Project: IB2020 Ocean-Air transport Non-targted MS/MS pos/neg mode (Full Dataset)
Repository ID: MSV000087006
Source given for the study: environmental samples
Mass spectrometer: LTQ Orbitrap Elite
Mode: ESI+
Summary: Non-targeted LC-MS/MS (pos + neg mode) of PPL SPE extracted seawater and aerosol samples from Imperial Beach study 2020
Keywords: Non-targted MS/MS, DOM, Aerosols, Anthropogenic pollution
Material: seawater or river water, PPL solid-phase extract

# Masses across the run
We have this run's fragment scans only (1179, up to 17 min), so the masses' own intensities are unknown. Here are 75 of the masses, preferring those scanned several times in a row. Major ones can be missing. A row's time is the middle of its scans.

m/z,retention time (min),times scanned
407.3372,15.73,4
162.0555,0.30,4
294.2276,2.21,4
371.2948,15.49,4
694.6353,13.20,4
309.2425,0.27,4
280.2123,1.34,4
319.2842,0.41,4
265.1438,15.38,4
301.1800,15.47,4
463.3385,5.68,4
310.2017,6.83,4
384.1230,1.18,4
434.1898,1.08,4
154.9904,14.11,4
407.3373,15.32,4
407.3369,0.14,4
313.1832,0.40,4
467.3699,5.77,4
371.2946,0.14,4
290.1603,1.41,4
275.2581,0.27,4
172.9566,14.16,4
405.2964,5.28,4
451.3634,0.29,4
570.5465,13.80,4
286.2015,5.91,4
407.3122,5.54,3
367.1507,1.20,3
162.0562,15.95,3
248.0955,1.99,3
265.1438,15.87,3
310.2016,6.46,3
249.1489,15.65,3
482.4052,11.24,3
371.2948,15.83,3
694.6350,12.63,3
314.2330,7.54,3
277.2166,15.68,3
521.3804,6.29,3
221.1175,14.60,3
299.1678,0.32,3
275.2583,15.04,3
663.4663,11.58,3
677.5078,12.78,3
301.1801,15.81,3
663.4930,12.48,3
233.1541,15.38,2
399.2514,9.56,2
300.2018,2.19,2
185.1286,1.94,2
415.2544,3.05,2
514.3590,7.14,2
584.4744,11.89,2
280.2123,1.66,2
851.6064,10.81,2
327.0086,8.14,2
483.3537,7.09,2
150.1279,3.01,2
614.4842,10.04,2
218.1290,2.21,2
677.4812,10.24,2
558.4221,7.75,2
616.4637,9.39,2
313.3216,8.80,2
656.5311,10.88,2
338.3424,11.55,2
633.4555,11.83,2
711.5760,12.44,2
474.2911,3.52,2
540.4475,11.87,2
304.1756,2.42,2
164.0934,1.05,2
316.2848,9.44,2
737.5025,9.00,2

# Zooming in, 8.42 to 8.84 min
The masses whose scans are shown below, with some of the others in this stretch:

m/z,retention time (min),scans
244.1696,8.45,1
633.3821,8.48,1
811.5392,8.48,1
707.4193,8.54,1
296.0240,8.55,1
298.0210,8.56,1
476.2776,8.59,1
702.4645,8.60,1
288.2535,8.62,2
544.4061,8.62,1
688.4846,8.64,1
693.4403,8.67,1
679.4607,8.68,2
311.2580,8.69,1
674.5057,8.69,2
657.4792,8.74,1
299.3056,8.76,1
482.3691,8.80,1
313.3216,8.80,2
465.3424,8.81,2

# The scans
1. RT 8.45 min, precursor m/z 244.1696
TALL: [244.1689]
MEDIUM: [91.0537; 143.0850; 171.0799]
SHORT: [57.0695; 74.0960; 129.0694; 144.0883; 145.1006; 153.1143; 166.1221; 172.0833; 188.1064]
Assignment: Tentatively Isobutylphendienamide, CC(C)CNC(=O)C=CC=CCc1ccccc1 (C16H21NO, [M+H]+). Estimated probability 0.63.
Annotated peaks:
74.0960: C4H12N+
91.0537: C7H7+
129.0694: C10H9+
143.0850: C11H11+
145.1006: C11H13+ loss of C5H9NO
171.0799: C12H11O+ loss of C4H11N
188.1064: C12H14NO+ loss of C4H8
244.1689: C16H22NO+ precursor
Structure candidates for C16H21NO [M+H]+, most likely first:
0.63 Isobutylphendienamide, CC(C)CNC(=O)C=CC=CCc1ccccc1
0.37 something else

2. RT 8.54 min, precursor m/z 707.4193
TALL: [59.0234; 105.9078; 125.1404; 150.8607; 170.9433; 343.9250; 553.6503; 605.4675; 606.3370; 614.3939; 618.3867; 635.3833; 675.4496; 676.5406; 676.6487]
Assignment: Best ion formula, uncertain: C33H64NaO14+. Another ion of the same compound would help confirm this.

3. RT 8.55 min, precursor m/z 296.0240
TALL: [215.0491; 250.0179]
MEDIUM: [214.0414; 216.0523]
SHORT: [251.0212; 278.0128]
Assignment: Likely Diclofenac, O=C(O)Cc1ccccc1Nc1c(Cl)cccc1Cl (C14H11Cl2NO2, [M+H]+). Estimated probability 0.80.
Annotated peaks:
214.0414: C13H9ClN+ loss of CH3ClO2
215.0491: C13H10ClN+•
250.0179: C13H10Cl2N+ loss of CH2O2
Structure candidates for C14H11Cl2NO2 [M+H]+, most likely first:
0.80 Diclofenac, O=C(O)Cc1ccccc1Nc1c(Cl)cccc1Cl
0.05 2-[3-amino-2-(2,6-dichlorophenyl)phenyl]acetic acid, Nc1cccc(CC(=O)O)c1-c1c(Cl)cccc1Cl
0.15 something else

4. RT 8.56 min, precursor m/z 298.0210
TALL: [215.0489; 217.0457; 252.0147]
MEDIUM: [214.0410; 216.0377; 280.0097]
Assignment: Best ion formula, uncertain: C14H12Cl2NO2+. What was isolated is the M+2 isotope of that ion.

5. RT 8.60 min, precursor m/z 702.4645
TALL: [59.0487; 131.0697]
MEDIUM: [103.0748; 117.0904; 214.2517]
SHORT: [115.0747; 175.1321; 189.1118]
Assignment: Likely formula C33H64O14 ([M+NH4]+, ion C33H68NO14+). Estimated probability 0.89. Likely class: Carboxylic acids and derivatives.
Annotated peaks:
59.0487: C3H7O+
103.0748: C5H11O2+
117.0904: C6H13O2+
131.0697: C6H11O3+
214.2517: C14H32N+

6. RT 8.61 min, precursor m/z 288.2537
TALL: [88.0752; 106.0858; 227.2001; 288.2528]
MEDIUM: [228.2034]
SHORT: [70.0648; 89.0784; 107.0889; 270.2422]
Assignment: C16H33NO3, seen as [M+H]+. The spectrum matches Lauryl diethanolamide, CCCCCCCCCCCC(=O)N(CCO)CCO (MSI level 2). Chain isomers are possible.
Annotated peaks:
70.0648: C4H8N+
88.0752: C4H10NO+
106.0858: C4H12NO2+
227.2001: C14H27O2+ loss of C2H7NO
270.2422: C16H32NO2+ loss of H2O
288.2528: C16H34NO3+ precursor

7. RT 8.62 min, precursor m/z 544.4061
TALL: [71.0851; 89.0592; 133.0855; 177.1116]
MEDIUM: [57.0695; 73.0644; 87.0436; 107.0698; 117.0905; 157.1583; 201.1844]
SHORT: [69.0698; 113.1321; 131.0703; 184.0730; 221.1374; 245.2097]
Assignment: Tentatively CCCCCCCCOCCOCCOCCOCCOCCOCCOCCOCCOCCO (C26H54O10, [M+NH4]+). Estimated probability 0.57.
Annotated peaks:
57.0695: C4H9+
71.0851: C5H11+
73.0644: C4H9O+
87.0436: C4H7O2+
89.0592: C4H9O2+
107.0698: C4H11O3+
113.1321: C8H17+
117.0905: C6H13O2+
133.0855: C6H13O3+
157.1583: C10H21O+
177.1116: C8H17O4+
201.1844: C12H25O2+
Structure candidates for C26H54O10 [M+NH4]+, most likely first:
0.57 CCCCCCCCOCCOCCOCCOCCOCCOCCOCCOCCOCCO
0.07 CCCCC(CC)COCCOCCOCCOCCOCCOCCOCCOCCOCCO
0.36 something else

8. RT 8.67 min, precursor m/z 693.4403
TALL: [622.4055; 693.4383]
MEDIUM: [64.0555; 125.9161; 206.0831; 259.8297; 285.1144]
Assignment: Composition C33H66NaO13+; not identified further. Another ion of the same compound would help confirm this.

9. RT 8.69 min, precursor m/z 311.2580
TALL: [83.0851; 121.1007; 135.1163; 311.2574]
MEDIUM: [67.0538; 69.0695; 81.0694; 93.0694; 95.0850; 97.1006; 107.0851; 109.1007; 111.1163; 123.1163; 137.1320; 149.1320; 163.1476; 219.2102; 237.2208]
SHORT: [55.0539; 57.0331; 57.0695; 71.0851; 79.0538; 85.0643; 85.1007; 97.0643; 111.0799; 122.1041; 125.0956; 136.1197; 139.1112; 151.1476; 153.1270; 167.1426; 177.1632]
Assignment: Likely formula C19H36O4 ([M+H-H2O]+, ion C19H35O3+). Estimated probability 0.88. Likely class: Glycerolipids.
Annotated peaks:
55.0539: C4H7+
57.0331: C3H5O+
57.0695: C4H9+
67.0538: C5H7+
69.0695: C5H9+
71.0851: C5H11+
79.0538: C6H7+
81.0694: C6H9+
83.0851: C6H11+
85.0643: C5H9O+
85.1007: C6H13+
93.0694: C7H9+
95.0850: C7H11+
97.0643: C6H9O+
97.1006: C7H13+
107.0851: C8H11+
109.1007: C8H13+
111.0799: C7H11O+
111.1163: C8H15+
121.1007: C9H13+
123.1163: C9H15+
125.0956: C8H13O+
135.1163: C10H15+
137.1320: C10H17+
139.1112: C9H15O+
149.1320: C11H17+
151.1476: C11H19+
153.1270: C10H17O+
163.1476: C12H19+
167.1426: C11H19O+
177.1632: C13H21+
219.2102: C16H27+ loss of C3H8O3
237.2208: C16H29O+ loss of C3H6O2
311.2574: C19H35O3+ precursor

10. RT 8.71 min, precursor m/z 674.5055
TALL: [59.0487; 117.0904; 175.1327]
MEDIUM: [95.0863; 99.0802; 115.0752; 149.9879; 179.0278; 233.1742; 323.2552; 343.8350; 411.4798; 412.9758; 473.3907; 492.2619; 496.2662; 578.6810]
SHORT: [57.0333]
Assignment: C33H68O12, seen as [M+NH4]+; assigned to PPG (11), CC(O)COC(C)COC(C)COC(C)COC(C)COC(C)COC(C)COC(C)COC(C)COC(C)COC(C)CO. Estimated probability 0.91.
Annotated peaks:
57.0333: C3H5O+
59.0487: C3H7O+
99.0802: C6H11O+
115.0752: C6H11O2+
117.0904: C6H13O2+
175.1327: C9H19O3+
233.1742: C12H25O4+
Structure candidates for C33H68O12 [M+NH4]+, most likely first:
0.91 PPG (11), CC(O)COC(C)COC(C)COC(C)COC(C)COC(C)COC(C)COC(C)COC(C)COC(C)COC(C)CO
0.09 something else

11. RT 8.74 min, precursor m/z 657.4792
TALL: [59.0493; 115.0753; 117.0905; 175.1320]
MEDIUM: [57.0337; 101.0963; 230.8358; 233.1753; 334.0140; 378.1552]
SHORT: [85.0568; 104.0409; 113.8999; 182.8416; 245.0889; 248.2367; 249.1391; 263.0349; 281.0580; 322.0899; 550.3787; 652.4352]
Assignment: Elutes with scan 10, and the two masses fit one molecule, C33H68O12, as [M+NH4]+ there and [M+H]+ here. Likely PPG (11), CC(O)COC(C)COC(C)COC(C)COC(C)COC(C)COC(C)COC(C)COC(C)COC(C)COC(C)CO (C33H68O12, [M+H]+). Estimated probability 0.89.
Annotated peaks:
57.0337: C3H5O+
59.0493: C3H7O+
101.0963: C6H13O+
115.0753: C6H11O2+
117.0905: C6H13O2+
175.1320: C9H19O3+
Structure candidates for C33H68O12 [M+H]+, most likely first:
0.89 PPG (11), CC(O)COC(C)COC(C)COC(C)COC(C)COC(C)COC(C)COC(C)COC(C)COC(C)COC(C)CO
0.11 something else

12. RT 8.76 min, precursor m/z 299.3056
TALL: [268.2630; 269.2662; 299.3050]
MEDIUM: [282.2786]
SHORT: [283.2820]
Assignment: Tentatively N-[3-(methylamino)propyl]tetradecanamide, CCCCCCCCCCCCCC(=O)NCCCNC or a related isomer (C18H38N2O, [M+H]+). Estimated probability 0.50.
Annotated peaks:
268.2630: C17H34NO+ loss of CH5N
282.2786: C18H36NO+ loss of NH3
299.3050: C18H39N2O+ precursor

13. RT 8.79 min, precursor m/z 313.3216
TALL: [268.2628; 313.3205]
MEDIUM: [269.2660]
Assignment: Likely N-[3-(dimethylamino)propyl]tetradecanamide, CCCCCCCCCCCCCC(=O)NCCCN(C)C or a close isomer (C19H40N2O, [M+H]+). Estimated probability 0.81. Likely class: Fatty Acyls.
Annotated peaks:
268.2628: C17H34NO+ loss of C2H7N
313.3205: C19H41N2O+ precursor

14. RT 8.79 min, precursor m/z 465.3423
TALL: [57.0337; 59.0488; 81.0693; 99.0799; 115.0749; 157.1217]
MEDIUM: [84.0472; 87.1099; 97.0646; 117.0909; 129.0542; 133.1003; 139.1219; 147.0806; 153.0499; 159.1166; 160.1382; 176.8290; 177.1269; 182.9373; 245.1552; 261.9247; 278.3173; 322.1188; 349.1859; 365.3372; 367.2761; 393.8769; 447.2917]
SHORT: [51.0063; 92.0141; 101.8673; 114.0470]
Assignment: Likely formula C24H48O8 ([M+H]+, ion C24H49O8+). Estimated probability 0.85. Likely class: Organooxygen compounds.
Annotated peaks:
57.0337: C3H5O+
59.0488: C3H7O+
81.0693: C6H9+
97.0646: C6H9O+
99.0799: C6H11O+
115.0749: C6H11O2+
117.0909: C6H13O2+
129.0542: C6H9O3+
133.1003: C10H13+
147.0806: C10H11O+
157.1217: C9H17O2+
159.1166: C12H15+
177.1269: C12H17O+
Structure candidates, most likely first:
0.16 C=CCOCC(C)OCC(C)OCC(C)OCC(C)OCC(C)OCC(C)OCC(C)O as [M+H]+ (in silico)
0.10 PPG (8), CC(O)COC(C)COC(C)COC(C)COC(C)COC(C)COC(C)COC(C)CO as [M+H-H2O]+
0.74 something else

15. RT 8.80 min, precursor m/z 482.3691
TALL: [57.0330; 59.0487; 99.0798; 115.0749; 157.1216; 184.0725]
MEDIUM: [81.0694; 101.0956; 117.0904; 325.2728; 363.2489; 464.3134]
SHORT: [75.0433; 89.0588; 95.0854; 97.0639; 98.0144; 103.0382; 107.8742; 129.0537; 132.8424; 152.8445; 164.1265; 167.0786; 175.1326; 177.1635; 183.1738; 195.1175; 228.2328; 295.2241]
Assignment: Appears at about the same time as scan 14, and the two masses fit one molecule, C24H48O8, as [M+H]+ there and [M+NH4]+ here. So this ion is probably C24H52NO8+.
Annotated peaks:
57.0330: C3H5O+
59.0487: C3H7O+
81.0694: C6H9+
97.0639: C6H9O+
99.0798: C6H11O+
101.0956: C6H13O+
115.0749: C6H11O2+
117.0904: C6H13O2+
157.1216: C9H17O2+
175.1326: C9H19O3+
183.1738: C12H23O+
Structure candidates for C24H48O8 [M+NH4]+, most likely first:
0.15 C=CCOCC(C)OCC(C)OCC(C)OCC(C)OCC(C)OCC(C)OCC(C)O (in silico)
0.03 C=CCOC(C)COC(C)COC(C)COC(C)COC(C)COC(C)COC(C)CO (in silico)
0.82 something else

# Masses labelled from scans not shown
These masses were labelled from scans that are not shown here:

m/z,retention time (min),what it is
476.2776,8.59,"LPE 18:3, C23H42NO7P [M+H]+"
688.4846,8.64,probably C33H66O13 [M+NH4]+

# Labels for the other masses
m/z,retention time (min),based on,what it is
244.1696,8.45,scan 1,"tentatively Isobutylphendienamide, C16H21NO [M+H]+"
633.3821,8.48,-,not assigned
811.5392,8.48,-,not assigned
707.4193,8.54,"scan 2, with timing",probably [M+Na]+ of the molecule that gives 702.4645 (C33H64O14)
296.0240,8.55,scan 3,"likely Diclofenac, C14H11Cl2NO2 [M+H]+"
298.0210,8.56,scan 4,perhaps an isotope peak of C14H12Cl2NO2+
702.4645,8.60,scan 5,probably C33H64O14 [M+NH4]+
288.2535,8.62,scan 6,"putatively Lauryl diethanolamide or an isomer, C16H33NO3 [M+H]+, usually a lab contaminant"
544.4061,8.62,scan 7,"tentatively CCCCCCCCOCCOCCOCCOCCOCCOCCOCCOCCOCCO, C26H54O10 [M+NH4]+, usually a lab contaminant"
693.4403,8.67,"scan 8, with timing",probably [M+Na]+ of the molecule that gives 688.4846 (C33H66O13)
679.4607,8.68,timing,"probably [M+Na]+ of the molecule that gives 657.4792 (likely PPG (11)), usually a lab contaminant"
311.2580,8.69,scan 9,probably C19H36O4 [M+H-H2O]+
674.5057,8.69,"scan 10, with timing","probably [M+NH4]+ of the molecule that gives 657.4792 (likely PPG (11)), usually a lab contaminant"
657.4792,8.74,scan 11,"likely PPG (11), C33H68O12 [M+H]+, usually a lab contaminant"
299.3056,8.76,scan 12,"tentatively N-[3-(methylamino)propyl]tetradecanamide or an isomer, C18H38N2O [M+H]+, usually a lab contaminant"
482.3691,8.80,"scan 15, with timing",probably [M+NH4]+ of the molecule that gives 465.3424 (C24H48O8)
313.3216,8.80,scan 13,"likely N-[3-(dimethylamino)propyl]tetradecanamide or an isomer, C19H40N2O [M+H]+, usually a lab contaminant"
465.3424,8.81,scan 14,probably C24H48O8 [M+H]+

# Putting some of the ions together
- At 8.60 min, 2 masses probably come from one molecule, C33H64O14: 702.4645 [M+NH4]+ and 707.4193 [M+Na]+.
- At 8.64 min, 2 masses probably come from one molecule, C33H66O13: 688.4846 [M+NH4]+ and 693.4403 [M+Na]+.
- At 8.74 min, 3 masses probably come from one molecule, likely PPG (11) (C33H68O12), usually a lab contaminant: 657.4792 [M+H]+, 679.4607 [M+Na]+ and 674.5057 [M+NH4]+.
- At 8.81 min, 2 masses probably come from one molecule, C24H48O8: 465.3424 [M+H]+ and 482.3691 [M+NH4]+.